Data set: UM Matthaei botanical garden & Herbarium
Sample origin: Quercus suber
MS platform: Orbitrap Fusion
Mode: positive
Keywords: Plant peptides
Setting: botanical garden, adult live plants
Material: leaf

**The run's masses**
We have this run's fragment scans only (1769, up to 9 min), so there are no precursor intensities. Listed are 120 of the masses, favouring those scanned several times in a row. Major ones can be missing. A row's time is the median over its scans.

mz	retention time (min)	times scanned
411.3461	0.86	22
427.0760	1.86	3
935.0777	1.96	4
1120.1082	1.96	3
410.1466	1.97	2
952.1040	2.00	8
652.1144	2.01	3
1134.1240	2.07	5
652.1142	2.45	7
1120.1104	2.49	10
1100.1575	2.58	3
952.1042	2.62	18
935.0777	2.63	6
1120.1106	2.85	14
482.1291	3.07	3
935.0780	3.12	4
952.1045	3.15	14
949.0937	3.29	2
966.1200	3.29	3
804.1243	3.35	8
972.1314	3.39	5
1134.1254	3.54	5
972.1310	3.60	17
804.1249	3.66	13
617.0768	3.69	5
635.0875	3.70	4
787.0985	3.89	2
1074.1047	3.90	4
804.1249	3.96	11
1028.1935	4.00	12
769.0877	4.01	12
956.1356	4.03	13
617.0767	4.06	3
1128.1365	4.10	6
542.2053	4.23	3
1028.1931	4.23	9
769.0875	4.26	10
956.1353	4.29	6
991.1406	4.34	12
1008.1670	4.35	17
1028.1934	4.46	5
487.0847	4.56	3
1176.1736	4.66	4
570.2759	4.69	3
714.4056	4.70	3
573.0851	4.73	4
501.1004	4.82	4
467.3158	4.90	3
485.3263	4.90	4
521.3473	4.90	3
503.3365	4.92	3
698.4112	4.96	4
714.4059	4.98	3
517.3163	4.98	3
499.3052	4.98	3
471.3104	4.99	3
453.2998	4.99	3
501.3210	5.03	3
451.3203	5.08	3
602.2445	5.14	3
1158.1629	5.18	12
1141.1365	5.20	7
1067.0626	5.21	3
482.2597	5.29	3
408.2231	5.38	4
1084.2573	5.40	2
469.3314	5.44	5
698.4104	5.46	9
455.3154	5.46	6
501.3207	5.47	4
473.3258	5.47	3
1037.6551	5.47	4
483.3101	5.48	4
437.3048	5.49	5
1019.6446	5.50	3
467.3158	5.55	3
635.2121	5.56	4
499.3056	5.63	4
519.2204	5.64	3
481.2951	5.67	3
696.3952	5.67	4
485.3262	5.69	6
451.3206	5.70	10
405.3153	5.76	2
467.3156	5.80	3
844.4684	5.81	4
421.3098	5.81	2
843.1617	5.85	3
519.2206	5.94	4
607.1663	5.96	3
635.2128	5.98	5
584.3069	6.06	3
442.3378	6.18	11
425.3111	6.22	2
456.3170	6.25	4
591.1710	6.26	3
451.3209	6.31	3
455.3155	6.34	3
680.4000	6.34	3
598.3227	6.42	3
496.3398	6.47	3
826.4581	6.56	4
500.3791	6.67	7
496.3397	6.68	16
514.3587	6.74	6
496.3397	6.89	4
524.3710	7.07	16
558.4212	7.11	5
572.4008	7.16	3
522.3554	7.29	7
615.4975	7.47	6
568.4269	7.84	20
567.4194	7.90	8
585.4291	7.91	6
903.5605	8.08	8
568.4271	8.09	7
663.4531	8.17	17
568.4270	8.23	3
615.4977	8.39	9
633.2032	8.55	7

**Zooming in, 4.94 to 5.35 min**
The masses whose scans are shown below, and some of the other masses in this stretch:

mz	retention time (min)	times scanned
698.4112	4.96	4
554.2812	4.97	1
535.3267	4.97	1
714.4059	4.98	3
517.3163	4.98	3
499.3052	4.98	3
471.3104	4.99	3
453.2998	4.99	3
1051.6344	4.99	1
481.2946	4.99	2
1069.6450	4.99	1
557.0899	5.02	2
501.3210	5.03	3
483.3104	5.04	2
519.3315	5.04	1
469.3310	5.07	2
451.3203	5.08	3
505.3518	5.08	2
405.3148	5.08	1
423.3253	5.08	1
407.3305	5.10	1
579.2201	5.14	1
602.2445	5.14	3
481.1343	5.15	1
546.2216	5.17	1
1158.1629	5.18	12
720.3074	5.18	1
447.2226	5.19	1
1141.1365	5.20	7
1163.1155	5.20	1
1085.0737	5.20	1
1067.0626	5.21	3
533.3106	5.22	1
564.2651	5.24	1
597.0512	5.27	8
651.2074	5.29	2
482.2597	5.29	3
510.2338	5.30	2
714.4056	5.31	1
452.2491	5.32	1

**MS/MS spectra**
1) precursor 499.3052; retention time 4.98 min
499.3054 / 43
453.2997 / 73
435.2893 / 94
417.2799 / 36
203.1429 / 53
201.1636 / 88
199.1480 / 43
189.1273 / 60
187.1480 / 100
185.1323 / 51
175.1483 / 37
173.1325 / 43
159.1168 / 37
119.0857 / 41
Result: The ion is C30H43O6+. Class: Prenol lipids.
Peak formulas, by exact mass: 119.0857 = C9H11+; 159.1168 = C12H15+; 173.1325 = C13H17+; 175.1483 = C13H19+; 185.1323 = C14H17+; 187.1480 = C14H19+; 189.1273 = C13H17O+; 199.1480 = C15H19+; 201.1636 = C15H21+; 203.1429 = C14H19O+; 417.2799 = C29H37O2+; 435.2893 = C29H39O3+; 453.2997 = C29H41O4+; 499.3054 = C30H43O6+ (precursor)

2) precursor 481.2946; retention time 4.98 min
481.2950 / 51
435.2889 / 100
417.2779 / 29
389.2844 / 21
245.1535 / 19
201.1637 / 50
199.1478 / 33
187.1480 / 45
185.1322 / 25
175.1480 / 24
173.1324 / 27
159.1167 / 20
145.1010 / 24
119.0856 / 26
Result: The ion is C30H41O5+.
Peak formulas, by exact mass: 119.0856 = C9H11+; 145.1010 = C11H13+; 159.1167 = C12H15+; 173.1324 = C13H17+; 175.1480 = C13H19+; 185.1322 = C14H17+; 187.1480 = C14H19+; 199.1478 = C15H19+; 201.1637 = C15H21+; 245.1535 = C16H21O2+; 389.2844 = C28H37O+; 417.2779 = C29H37O2+; 435.2889 = C29H39O3+; 481.2950 = C30H41O5+ (precursor)

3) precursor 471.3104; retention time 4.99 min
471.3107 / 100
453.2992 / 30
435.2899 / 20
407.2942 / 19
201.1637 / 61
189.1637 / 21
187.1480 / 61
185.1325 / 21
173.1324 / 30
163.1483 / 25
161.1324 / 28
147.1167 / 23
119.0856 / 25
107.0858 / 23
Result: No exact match. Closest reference: Arjungenin, CC1(C)CCC2(C(=O)O)CCC3(C)C(=CCC4C5(C)CC(O)C(O)C(C)(CO)C5CCC43C)C2C1O ([M+H-H2O]+ 487.3418), shifted by -16.0313 (-CH4). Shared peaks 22, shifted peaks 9. That gives C29H43O5+. The formula is firmer than the structure.
Peak formulas, by exact mass: 107.0858 = C8H11+; 119.0856 = C9H11+; 147.1167 = C11H15+; 161.1324 = C12H17+; 163.1483 = C12H19+; 173.1324 = C13H17+; 185.1325 = C14H17+; 187.1480 = C14H19+; 189.1637 = C14H21+; 201.1637 = C15H21+; 435.2899 = C29H39O3+; 453.2992 = C29H41O4+; 471.3107 = C29H43O5+ (precursor)

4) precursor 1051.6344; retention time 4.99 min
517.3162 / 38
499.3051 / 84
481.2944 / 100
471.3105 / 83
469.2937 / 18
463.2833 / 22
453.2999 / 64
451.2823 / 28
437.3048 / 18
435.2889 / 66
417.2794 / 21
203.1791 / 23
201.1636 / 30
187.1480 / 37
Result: Best ion formula, uncertain: C60H91O15+. This ion alone may not settle the call.
Peak formulas, by exact mass: 187.1480 = C14H19+; 201.1636 = C15H21+; 203.1791 = C15H23+; 417.2794 = C29H37O2+; 435.2889 = C29H39O3+; 437.3048 = C29H41O3+; 453.2999 = C29H41O4+; 463.2833 = C30H39O4+; 469.2937 = C29H41O5+; 471.3105 = C29H43O5+; 481.2944 = C30H41O5+; 499.3051 = C30H43O6+; 517.3162 = C30H45O7+

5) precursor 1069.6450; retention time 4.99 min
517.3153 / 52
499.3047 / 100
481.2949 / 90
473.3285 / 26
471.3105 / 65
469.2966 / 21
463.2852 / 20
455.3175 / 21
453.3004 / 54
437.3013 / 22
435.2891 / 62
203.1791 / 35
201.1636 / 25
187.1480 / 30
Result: Best ion formula, uncertain: C60H93O16+.
Peak formulas, by exact mass: 187.1480 = C14H19+; 201.1636 = C15H21+; 203.1791 = C15H23+; 435.2891 = C29H39O3+; 453.3004 = C29H41O4+; 463.2852 = C30H39O4+; 471.3105 = C29H43O5+; 481.2949 = C30H41O5+; 499.3047 = C30H43O6+; 517.3153 = C30H45O7+

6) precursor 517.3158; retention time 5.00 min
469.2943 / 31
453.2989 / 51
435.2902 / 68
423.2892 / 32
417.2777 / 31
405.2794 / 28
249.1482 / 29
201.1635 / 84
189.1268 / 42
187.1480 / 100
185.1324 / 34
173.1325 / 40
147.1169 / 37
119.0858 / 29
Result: The ion is C30H45O7+.
Peak formulas, by exact mass: 119.0858 = C9H11+; 147.1169 = C11H15+; 173.1325 = C13H17+; 185.1324 = C14H17+; 187.1480 = C14H19+; 189.1268 = C13H17O+; 201.1635 = C15H21+; 249.1482 = C15H21O3+; 405.2794 = C28H37O2+; 417.2777 = C29H37O2+; 423.2892 = C28H39O3+; 435.2902 = C29H39O3+; 453.2989 = C29H41O4+; 469.2943 = C29H41O5+

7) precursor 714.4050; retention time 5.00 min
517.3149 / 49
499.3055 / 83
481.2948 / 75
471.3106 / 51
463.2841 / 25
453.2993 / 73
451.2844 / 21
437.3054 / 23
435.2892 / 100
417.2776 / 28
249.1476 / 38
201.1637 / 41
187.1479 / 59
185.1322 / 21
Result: The ion is C36H60NO13+.

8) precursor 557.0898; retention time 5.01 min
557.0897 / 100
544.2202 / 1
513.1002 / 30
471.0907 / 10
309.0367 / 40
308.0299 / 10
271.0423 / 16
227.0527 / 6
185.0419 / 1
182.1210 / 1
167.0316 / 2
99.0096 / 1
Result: Level 3: related to the [M+Na]+ ion of Quercetin 3-O-malonylglucoside, O=C(O)CC(=O)OCC1OC(Oc2c(-c3ccc(O)c(O)c3)oc3cc(O)cc(O)c3c2=O)C(O)C(O)C1O, with -O (-15.9949 Da). (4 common, 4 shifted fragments) That gives C24H22O14 ([M+Na]+). The scaffold is a hypothesis.
Peak formulas, by exact mass: 167.0316 = C6H8NaO4+; 185.0419 = C6H10NaO5+; 227.0527 = C8H12NaO6+; 271.0423 = C9H12NaO8+; 308.0299 = C15H9NaO6+•; 309.0367 = C15H10NaO6+; 471.0907 = C21H20NaO11+; 513.1002 = C23H22NaO12+; 557.0897 = C24H22NaO14+ (precursor)

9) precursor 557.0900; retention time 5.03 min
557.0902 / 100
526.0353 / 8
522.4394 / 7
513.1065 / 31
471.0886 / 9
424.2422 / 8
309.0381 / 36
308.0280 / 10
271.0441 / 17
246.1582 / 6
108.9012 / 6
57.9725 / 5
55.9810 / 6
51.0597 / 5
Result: The ion is C24H22NaO14+. This scan alone may not settle the call.

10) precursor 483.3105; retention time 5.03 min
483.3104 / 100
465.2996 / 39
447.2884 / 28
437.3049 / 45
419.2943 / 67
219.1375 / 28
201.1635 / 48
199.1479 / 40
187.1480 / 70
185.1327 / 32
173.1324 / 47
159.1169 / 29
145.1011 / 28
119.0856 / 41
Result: The ion is C30H43O5+.
Peak formulas, by exact mass: 119.0856 = C9H11+; 145.1011 = C11H13+; 159.1169 = C12H15+; 173.1324 = C13H17+; 185.1327 = C14H17+; 187.1480 = C14H19+; 199.1479 = C15H19+; 201.1635 = C15H21+; 219.1375 = C14H19O2+; 419.2943 = C29H39O2+; 437.3049 = C29H41O3+; 447.2884 = C30H39O3+; 465.2996 = C30H41O4+; 483.3104 = C30H43O5+ (precursor)

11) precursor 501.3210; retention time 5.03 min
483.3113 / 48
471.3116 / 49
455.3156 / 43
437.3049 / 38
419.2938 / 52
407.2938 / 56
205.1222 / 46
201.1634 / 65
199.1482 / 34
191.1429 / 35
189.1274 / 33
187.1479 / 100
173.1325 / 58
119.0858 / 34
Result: The ion is C30H45O6+. Class: Prenol lipids.
Peak formulas, by exact mass: 119.0858 = C9H11+; 173.1325 = C13H17+; 187.1479 = C14H19+; 189.1274 = C13H17O+; 191.1429 = C13H19O+; 199.1482 = C15H19+; 201.1634 = C15H21+; 205.1222 = C13H17O2+; 407.2938 = C28H39O2+; 419.2938 = C29H39O2+; 437.3049 = C29H41O3+; 455.3156 = C29H43O4+; 471.3116 = C29H43O5+; 483.3113 = C30H43O5+

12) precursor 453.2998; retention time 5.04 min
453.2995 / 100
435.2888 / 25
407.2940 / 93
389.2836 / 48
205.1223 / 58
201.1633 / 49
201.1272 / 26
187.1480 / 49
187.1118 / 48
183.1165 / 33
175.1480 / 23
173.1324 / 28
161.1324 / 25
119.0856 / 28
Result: The ion is C29H41O4+.
Peak formulas, by exact mass: 119.0856 = C9H11+; 161.1324 = C12H17+; 173.1324 = C13H17+; 175.1480 = C13H19+; 183.1165 = C14H15+; 187.1118 = C13H15O+; 187.1480 = C14H19+; 201.1272 = C14H17O+; 201.1633 = C15H21+; 205.1223 = C13H17O2+; 389.2836 = C28H37O+; 407.2940 = C28H39O2+; 435.2888 = C29H39O3+; 453.2995 = C29H41O4+ (precursor)

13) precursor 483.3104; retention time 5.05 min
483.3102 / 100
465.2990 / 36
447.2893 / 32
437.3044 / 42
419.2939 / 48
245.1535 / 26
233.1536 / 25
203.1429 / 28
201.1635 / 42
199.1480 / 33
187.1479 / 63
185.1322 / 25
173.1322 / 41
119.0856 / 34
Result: The ion is C30H43O5+.
Peak formulas, by exact mass: 119.0856 = C9H11+; 173.1322 = C13H17+; 185.1322 = C14H17+; 187.1479 = C14H19+; 199.1480 = C15H19+; 201.1635 = C15H21+; 203.1429 = C14H19O+; 233.1536 = C15H21O2+; 245.1535 = C16H21O2+; 419.2939 = C29H39O2+; 437.3044 = C29H41O3+; 447.2893 = C30H39O3+; 465.2990 = C30H41O4+; 483.3102 = C30H43O5+ (precursor)

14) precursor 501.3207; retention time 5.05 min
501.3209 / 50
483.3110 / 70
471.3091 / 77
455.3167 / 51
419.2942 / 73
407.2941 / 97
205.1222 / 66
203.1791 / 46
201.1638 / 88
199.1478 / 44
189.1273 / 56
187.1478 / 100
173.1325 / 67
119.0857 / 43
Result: The ion is C30H45O6+. Class: Prenol lipids.
Peak formulas, by exact mass: 119.0857 = C9H11+; 173.1325 = C13H17+; 187.1478 = C14H19+; 189.1273 = C13H17O+; 199.1478 = C15H19+; 201.1638 = C15H21+; 203.1791 = C15H23+; 205.1222 = C13H17O2+; 407.2941 = C28H39O2+; 419.2942 = C29H39O2+; 455.3167 = C29H43O4+; 483.3110 = C30H43O5+; 501.3209 = C30H45O6+ (precursor)

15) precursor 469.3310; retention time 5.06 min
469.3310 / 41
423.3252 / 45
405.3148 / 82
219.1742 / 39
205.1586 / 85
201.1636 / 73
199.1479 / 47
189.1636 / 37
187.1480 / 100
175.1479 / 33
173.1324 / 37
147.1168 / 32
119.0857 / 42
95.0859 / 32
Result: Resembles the [M+H]+ spectrum of a known compound (C=C(C)C1CCC2(C(=O)O)CCC3(C)C(CCC4C5(C)CCC(=O)C(C)(C)C5C(O)CC43C)C12, m/z 471.3469); the precursor differs by -H2. 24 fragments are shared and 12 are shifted. Ion C30H45O4+, neutral C30H44O4. Probably two fewer hydrogens (one more ring or double bond); the site is not known. The link is tentative.
Peak formulas, by exact mass: 95.0859 = C7H11+; 119.0857 = C9H11+; 147.1168 = C11H15+; 173.1324 = C13H17+; 175.1479 = C13H19+; 187.1480 = C14H19+; 189.1636 = C14H21+; 199.1479 = C15H19+; 201.1636 = C15H21+; 205.1586 = C14H21O+; 219.1742 = C15H23O+; 405.3148 = C29H41O+; 469.3310 = C30H45O4+ (precursor)

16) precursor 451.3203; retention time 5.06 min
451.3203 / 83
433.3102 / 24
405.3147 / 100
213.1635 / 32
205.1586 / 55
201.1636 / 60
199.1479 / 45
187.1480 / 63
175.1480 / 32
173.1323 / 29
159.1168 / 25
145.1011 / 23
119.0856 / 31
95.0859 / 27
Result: Elutes with scan 15, and the two masses fit one molecule, C30H44O4, as [M+H]+ there and [M+H-H2O]+ here. That would make the ion C30H43O3+.
Peak formulas, by exact mass: 95.0859 = C7H11+; 119.0856 = C9H11+; 145.1011 = C11H13+; 159.1168 = C12H15+; 173.1323 = C13H17+; 175.1480 = C13H19+; 187.1480 = C14H19+; 199.1479 = C15H19+; 201.1636 = C15H21+; 205.1586 = C14H21O+; 213.1635 = C16H21+; 405.3147 = C29H41O+; 433.3102 = C30H41O2+; 451.3203 = C30H43O3+ (precursor)

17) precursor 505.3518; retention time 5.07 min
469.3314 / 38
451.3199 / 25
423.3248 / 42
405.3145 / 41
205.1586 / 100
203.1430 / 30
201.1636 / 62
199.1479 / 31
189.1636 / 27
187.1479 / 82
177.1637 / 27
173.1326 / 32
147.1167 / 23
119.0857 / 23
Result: Likely formula C30H48O6 ([M+H]+, ion C30H49O6+). Class: Prenol lipids.
Candidates for C30H48O6 [M+H]+, with the chance of each: Myrianthic acid, CC1CCC2(C(=O)O)CCC3(C)C(=CCC4C5(C)CC(O)C(O)C(C)(CO)C5CCC43C)C2C1(C)O (0.15); Arjungenin, CC1(C)CCC2(C(=O)O)CCC3(C)C(=CCC4C5(C)CC(O)C(O)C(C)(CO)C5CCC43C)C2C1O (0.10); 1,2,3,19-Tetrahydroxyurs-12-en-28-oic acid, CC1CCC2(C(=O)O)CCC3(C)C(=CCC4C5(C)C(O)C(O)C(O)C(C)(C)C5CCC43C)C2C1(C)O (0.04); not listed (0.71)
Peak formulas, by exact mass: 119.0857 = C9H11+; 147.1167 = C11H15+; 173.1326 = C13H17+; 177.1637 = C13H21+; 187.1479 = C14H19+; 189.1636 = C14H21+; 199.1479 = C15H19+; 201.1636 = C15H21+; 203.1430 = C14H19O+; 205.1586 = C14H21O+; 405.3145 = C29H41O+; 423.3248 = C29H43O2+; 451.3199 = C30H43O3+; 469.3314 = C30H45O4+

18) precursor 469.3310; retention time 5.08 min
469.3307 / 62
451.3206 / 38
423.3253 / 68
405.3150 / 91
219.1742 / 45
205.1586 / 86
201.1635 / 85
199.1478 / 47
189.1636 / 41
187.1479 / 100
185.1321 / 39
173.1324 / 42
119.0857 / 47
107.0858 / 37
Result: Elutes with scan 17, and the two masses fit one molecule, C30H48O6, as [M+H]+ there and [M+H-2H2O]+ here. So this ion is probably C30H45O4+.
Peak formulas, by exact mass: 107.0858 = C8H11+; 119.0857 = C9H11+; 173.1324 = C13H17+; 185.1321 = C14H17+; 187.1479 = C14H19+; 189.1636 = C14H21+; 199.1478 = C15H19+; 201.1635 = C15H21+; 205.1586 = C14H21O+; 219.1742 = C15H23O+; 405.3150 = C29H41O+; 451.3206 = C30H43O3+; 469.3307 = C30H45O4+ (precursor)

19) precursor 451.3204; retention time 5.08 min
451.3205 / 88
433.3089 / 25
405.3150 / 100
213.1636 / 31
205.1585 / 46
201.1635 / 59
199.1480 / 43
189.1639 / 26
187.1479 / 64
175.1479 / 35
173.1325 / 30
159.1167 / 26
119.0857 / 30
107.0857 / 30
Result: Comes out with scan 15, and the two masses fit one molecule, C30H44O4, as [M+H]+ there and [M+H-H2O]+ here. The ion is then C30H43O3+.
Peak formulas, by exact mass: 107.0857 = C8H11+; 119.0857 = C9H11+; 159.1167 = C12H15+; 173.1325 = C13H17+; 175.1479 = C13H19+; 187.1479 = C14H19+; 189.1639 = C14H21+; 199.1480 = C15H19+; 201.1635 = C15H21+; 205.1585 = C14H21O+; 213.1636 = C16H21+; 405.3150 = C29H41O+; 451.3205 = C30H43O3+ (precursor)

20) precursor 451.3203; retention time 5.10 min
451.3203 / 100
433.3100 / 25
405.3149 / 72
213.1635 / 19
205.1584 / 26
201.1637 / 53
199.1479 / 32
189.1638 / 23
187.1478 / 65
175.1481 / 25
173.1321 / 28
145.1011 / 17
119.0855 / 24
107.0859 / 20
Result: Elutes with scan 15, and the two masses fit one molecule, C30H44O4, as [M+H]+ there and [M+H-H2O]+ here. So this ion is probably C30H43O3+.
Peak formulas, by exact mass: 107.0859 = C8H11+; 119.0855 = C9H11+; 145.1011 = C11H13+; 173.1321 = C13H17+; 175.1481 = C13H19+; 187.1478 = C14H19+; 189.1638 = C14H21+; 199.1479 = C15H19+; 201.1637 = C15H21+; 205.1584 = C14H21O+; 213.1635 = C16H21+; 405.3149 = C29H41O+; 433.3100 = C30H41O2+; 451.3203 = C30H43O3+ (precursor)

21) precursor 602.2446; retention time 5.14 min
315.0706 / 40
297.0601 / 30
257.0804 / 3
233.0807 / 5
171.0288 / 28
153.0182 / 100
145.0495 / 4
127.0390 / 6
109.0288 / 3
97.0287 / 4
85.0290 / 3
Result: [M+NH4]+ of C27H36O14; a weak lead is CC(C)(O)C=C1C(=O)C(C)(C)C(=O)C(C)(C)C1(O)OC1OC(COC(=O)c2cc(O)c(O)c(O)c2)C(O)C(O)C1O or something close to it.
Peak formulas, by exact mass: 127.0390 = C6H7O3+; 153.0182 = C7H5O4+; 171.0288 = C7H7O5+; 233.0807 = C13H13O4+; 297.0601 = C13H13O8+; 315.0706 = C13H15O9+

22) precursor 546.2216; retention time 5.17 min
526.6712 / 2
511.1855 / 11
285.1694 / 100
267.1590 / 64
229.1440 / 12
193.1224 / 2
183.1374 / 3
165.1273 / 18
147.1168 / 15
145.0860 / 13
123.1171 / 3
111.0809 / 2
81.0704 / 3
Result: The ion is C21H40NO13S+. This scan alone may not settle the call.
Peak formulas, by exact mass: 145.0860 = C7H13O3+; 147.1168 = C11H15+; 165.1273 = C11H17O+; 229.1440 = C12H21O4+; 267.1590 = C15H23O4+; 285.1694 = C15H25O5+; 511.1855 = C21H35O12S+

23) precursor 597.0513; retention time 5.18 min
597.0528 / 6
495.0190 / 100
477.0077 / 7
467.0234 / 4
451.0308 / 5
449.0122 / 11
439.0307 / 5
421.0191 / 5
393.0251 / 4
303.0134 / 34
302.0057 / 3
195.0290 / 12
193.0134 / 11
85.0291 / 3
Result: The ion is C27H17O16+. Class: Tannins.
Peak formulas, by exact mass: 193.0134 = C9H5O5+; 195.0290 = C9H7O5+; 439.0307 = C21H11O11+; 597.0528 = C27H17O16+ (precursor)

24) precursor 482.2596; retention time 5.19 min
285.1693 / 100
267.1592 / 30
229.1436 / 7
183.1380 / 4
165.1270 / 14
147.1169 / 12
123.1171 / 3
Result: Likely formula C21H36O11 ([M+NH4]+, ion C21H40NO11+).
Peak formulas, by exact mass: 147.1169 = C11H15+; 165.1270 = C11H17O+; 229.1436 = C12H21O4+; 285.1693 = C15H25O5+

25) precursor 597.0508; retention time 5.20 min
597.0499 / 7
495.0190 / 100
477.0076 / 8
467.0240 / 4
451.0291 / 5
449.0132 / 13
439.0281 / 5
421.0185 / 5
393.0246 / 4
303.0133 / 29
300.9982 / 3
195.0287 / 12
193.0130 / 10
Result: Likely formula C27H16O16 ([M+H]+, ion C27H17O16+). Class: Tannins.
Peak formulas, by exact mass: 193.0130 = C9H5O5+; 195.0287 = C9H7O5+; 597.0499 = C27H17O16+ (precursor)

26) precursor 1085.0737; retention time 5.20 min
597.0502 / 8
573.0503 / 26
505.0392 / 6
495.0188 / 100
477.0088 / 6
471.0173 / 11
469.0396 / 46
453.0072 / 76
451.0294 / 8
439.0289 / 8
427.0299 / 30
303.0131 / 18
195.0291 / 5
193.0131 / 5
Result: [M+H]+ of C48H28O30; a weak lead is isoterchebulin, O=C1OCC2OC(O)C3OC(=O)c4cc(O)c(O)c(O)c4-c4c(cc(O)c(O)c4O)C(=O)OC3C2OC(=O)c2cc(O)c(O)c(O)c2-c2c(O)c(O)c3oc(=O)c4cc(O)c(c5oc(=O)c2c3c54)Oc2c1cc(O)c(O)c2O or something close to it.
Peak formulas, by exact mass: 193.0131 = C9H5O5+; 195.0291 = C9H7O5+; 427.0299 = C20H11O11+; 439.0289 = C21H11O11+; 469.0396 = C22H13O12+; 505.0392 = C25H13O12+; 597.0502 = C27H17O16+

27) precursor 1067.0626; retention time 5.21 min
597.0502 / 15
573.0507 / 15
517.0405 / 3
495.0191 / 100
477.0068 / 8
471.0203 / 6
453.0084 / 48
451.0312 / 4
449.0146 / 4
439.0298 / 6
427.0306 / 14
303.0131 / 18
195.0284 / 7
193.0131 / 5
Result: [M+H-H2O]+ of C48H28O30; a weak lead is O=C1OCC2OC(O)C3OC(=O)c4cc(O)c(O)c(O)c4-c4c(cc(O)c(O)c4O)C(=O)OC3C2OC(=O)c2cc(O)c(O)c(O)c2-c2c(O)c(O)c3oc(=O)c4c(c(O)c(O)c5oc(=O)c2c3c54)-c2cc1c(O)c(O)c2O or something close to it.
Peak formulas, by exact mass: 193.0131 = C9H5O5+; 195.0284 = C9H7O5+; 427.0306 = C20H11O11+; 439.0298 = C21H11O11+; 471.0203 = C21H11O13+

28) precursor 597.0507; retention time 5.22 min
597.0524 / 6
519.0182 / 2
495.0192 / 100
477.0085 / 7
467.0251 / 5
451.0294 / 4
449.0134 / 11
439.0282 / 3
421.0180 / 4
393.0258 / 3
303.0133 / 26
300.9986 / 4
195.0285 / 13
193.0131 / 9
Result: Likely formula C27H16O16 ([M+H]+, ion C27H17O16+). Class: Tannins.
Peak formulas, by exact mass: 193.0131 = C9H5O5+; 195.0285 = C9H7O5+; 597.0524 = C27H17O16+ (precursor)

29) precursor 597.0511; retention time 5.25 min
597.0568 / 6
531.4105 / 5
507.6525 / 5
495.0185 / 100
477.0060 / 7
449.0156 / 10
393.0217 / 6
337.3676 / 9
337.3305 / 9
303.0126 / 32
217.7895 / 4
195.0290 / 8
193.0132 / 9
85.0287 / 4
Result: Likely formula C27H16O16 ([M+H]+, ion C27H17O16+). Class: Tannins.
Peak formulas, by exact mass: 85.0287 = C4H5O2+; 193.0132 = C9H5O5+; 195.0290 = C9H7O5+; 597.0568 = C27H17O16+ (precursor)

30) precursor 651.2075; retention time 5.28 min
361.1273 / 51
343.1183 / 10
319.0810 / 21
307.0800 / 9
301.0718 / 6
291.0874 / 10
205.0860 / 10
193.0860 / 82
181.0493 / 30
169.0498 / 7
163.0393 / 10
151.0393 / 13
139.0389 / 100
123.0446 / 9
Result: Likely formula C34H34O13 ([M+H]+, ion C34H35O13+). Class: Flavonoids.
Peak formulas, by exact mass: 123.0446 = C7H7O2+; 139.0389 = C7H7O3+; 151.0393 = C8H7O3+; 163.0393 = C9H7O3+; 169.0498 = C8H9O4+; 181.0493 = C9H9O4+; 193.0860 = C11H13O3+; 205.0860 = C12H13O3+; 291.0874 = C15H15O6+; 319.0810 = C16H15O7+; 343.1183 = C19H19O6+; 361.1273 = C19H21O7+

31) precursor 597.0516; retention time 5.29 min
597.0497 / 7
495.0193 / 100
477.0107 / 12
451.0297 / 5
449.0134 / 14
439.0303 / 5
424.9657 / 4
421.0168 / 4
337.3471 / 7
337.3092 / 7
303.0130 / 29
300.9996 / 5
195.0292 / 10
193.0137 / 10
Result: Likely formula C27H16O16 ([M+H]+, ion C27H17O16+). Class: Tannins.
Peak formulas, by exact mass: 193.0137 = C9H5O5+; 195.0292 = C9H7O5+; 439.0303 = C21H11O11+; 597.0497 = C27H17O16+ (precursor)

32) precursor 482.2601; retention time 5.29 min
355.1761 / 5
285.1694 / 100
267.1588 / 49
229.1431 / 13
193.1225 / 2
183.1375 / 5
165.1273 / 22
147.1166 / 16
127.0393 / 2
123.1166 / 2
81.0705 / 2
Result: Likely formula C21H36O11 ([M+NH4]+, ion C21H40NO11+).
Peak formulas, by exact mass: 147.1166 = C11H15+; 165.1273 = C11H17O+; 183.1375 = C11H19O2+; 229.1431 = C12H21O4+; 285.1694 = C15H25O5+; 355.1761 = C18H27O7+

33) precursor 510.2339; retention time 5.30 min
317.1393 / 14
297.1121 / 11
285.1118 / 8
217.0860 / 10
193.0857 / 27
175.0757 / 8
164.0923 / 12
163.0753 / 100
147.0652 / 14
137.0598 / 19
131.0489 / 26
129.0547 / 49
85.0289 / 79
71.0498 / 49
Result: Likely formula C25H32O10 ([M+NH4]+, ion C25H36NO10+).
Candidates for C25H32O10 [M+NH4]+, with the chance of each: Massonianoside B, COc1cc(C2Oc3c(O)cc(CCCO)cc3C2CO)ccc1OC1OC(C)C(O)C(O)C1O (0.16); COc1cc(C2Oc3cc(CCCO)ccc3OC2COC2OC(C)C(O)C(O)C2O)ccc1O (0.05); not listed (0.79)
Peak formulas, by exact mass: 71.0498 = C4H7O+; 85.0289 = C4H5O2+; 129.0547 = C6H9O3+; 131.0489 = C9H7O+; 137.0598 = C8H9O2+; 147.0652 = C6H11O4+; 163.0753 = C10H11O2+; 164.0923 = C6H14NO4+; 175.0757 = C11H11O2+; 193.0857 = C11H13O3+; 217.0860 = C13H13O3+; 285.1118 = C17H17O4+; 317.1393 = C18H21O5+

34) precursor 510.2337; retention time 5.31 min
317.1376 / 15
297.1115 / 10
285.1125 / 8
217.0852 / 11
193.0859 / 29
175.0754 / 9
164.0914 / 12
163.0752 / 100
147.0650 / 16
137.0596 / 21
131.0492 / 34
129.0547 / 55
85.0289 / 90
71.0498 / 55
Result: Likely formula C25H32O10 ([M+NH4]+, ion C25H36NO10+).
Candidates for C25H32O10 [M+NH4]+, with the chance of each: Massonianoside B, COc1cc(C2Oc3c(O)cc(CCCO)cc3C2CO)ccc1OC1OC(C)C(O)C(O)C1O (0.16); COc1cc(C2Oc3cc(CCCO)ccc3OC2COC2OC(C)C(O)C(O)C2O)ccc1O (0.05); not listed (0.79)
Peak formulas, by exact mass: 71.0498 = C4H7O+; 85.0289 = C4H5O2+; 129.0547 = C6H9O3+; 131.0492 = C9H7O+; 137.0596 = C8H9O2+; 147.0650 = C6H11O4+; 163.0752 = C10H11O2+; 164.0914 = C6H14NO4+; 175.0754 = C11H11O2+; 193.0859 = C11H13O3+; 217.0852 = C13H13O3+; 285.1125 = C17H17O4+; 317.1376 = C18H21O5+

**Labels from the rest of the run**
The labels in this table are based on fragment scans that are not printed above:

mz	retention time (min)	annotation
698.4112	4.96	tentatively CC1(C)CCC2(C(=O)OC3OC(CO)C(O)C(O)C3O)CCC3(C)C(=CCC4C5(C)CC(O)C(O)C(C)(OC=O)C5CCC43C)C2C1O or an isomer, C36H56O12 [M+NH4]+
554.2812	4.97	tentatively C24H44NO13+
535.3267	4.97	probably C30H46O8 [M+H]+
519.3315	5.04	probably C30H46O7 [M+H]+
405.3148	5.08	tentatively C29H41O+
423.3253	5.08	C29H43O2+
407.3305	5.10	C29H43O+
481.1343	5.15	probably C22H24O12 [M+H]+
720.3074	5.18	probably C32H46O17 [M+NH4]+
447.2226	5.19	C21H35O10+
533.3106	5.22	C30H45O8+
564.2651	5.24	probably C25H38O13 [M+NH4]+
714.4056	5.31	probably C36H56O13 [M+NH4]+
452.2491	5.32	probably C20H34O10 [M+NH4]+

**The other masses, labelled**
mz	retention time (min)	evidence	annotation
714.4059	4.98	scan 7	probably C36H60NO13+
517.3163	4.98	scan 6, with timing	probably [M+H-H2O]+ of the molecule that gives 535.3267 (C30H46O8)
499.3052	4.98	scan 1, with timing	probably [M+H-2H2O]+ of the molecule that gives 535.3267 (C30H46O8)
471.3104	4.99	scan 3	C29H43O5+
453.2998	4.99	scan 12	C29H41O4+
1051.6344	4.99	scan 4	tentatively C60H91O15+
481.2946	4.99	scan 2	C30H41O5+
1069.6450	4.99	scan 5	tentatively C60H93O16+
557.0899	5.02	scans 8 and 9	probably C24H22O14 [M+Na]+
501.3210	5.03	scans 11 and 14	C30H45O6+
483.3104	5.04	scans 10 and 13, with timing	probably [M+H-2H2O]+ of the molecule that gives 519.3315 (C30H46O7)
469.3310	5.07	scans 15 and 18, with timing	probably [M+H-2H2O]+ of the molecule that gives 505.3518 (C30H48O6)
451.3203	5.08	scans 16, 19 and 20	C30H43O3+
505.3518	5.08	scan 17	probably C30H48O6 [M+H]+
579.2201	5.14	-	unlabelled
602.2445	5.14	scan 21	tentatively CC(C)(O)C=C1C(=O)C(C)(C)C(=O)C(C)(C)C1(O)OC1OC(COC(=O)c2cc(O)c(O)c(O)c2)C(O)C(O)C1O or an isomer, C27H36O14 [M+NH4]+
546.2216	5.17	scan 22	probably C21H40NO13S+
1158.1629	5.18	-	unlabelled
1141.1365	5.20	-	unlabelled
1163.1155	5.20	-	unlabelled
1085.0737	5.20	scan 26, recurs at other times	tentatively isoterchebulin or an isomer, C48H28O30 [M+H]+ (perhaps background, or a peak's tail)
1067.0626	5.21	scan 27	tentatively O=C1OCC2OC(O)C3OC(=O)c4cc(O)c(O)c(O)c4-c4c(cc(O)c(O)c4O)C(=O)OC3C2OC(=O)c2cc(O)c(O)c(O)c2-c2c(O)c(O)c3oc(=O)c4c(c(O)c(O)c5oc(=O)c2c3c54)-c2cc1c(O)c(O)c2O or an isomer, C48H28O30 [M+H-H2O]+
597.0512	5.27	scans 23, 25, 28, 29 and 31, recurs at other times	probably C27H16O16 [M+H]+ (perhaps background, or a peak's tail)
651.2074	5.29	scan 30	probably C34H34O13 [M+H]+
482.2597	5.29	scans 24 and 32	probably C21H36O11 [M+NH4]+
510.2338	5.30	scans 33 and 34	probably C25H32O10 [M+NH4]+

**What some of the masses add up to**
- At 4.97 min, 3 masses probably come from one molecule, C30H46O8: 535.3267 [M+H]+, 517.3163 [M+H-H2O]+ and 499.3052 [M+H-2H2O]+.
- At 5.04 min, 2 masses probably come from one molecule, C30H46O7: 519.3315 [M+H]+ and 483.3104 [M+H-2H2O]+.
- At 5.08 min, 2 masses probably come from one molecule, C30H48O6: 505.3518 [M+H]+ and 469.3310 [M+H-2H2O]+.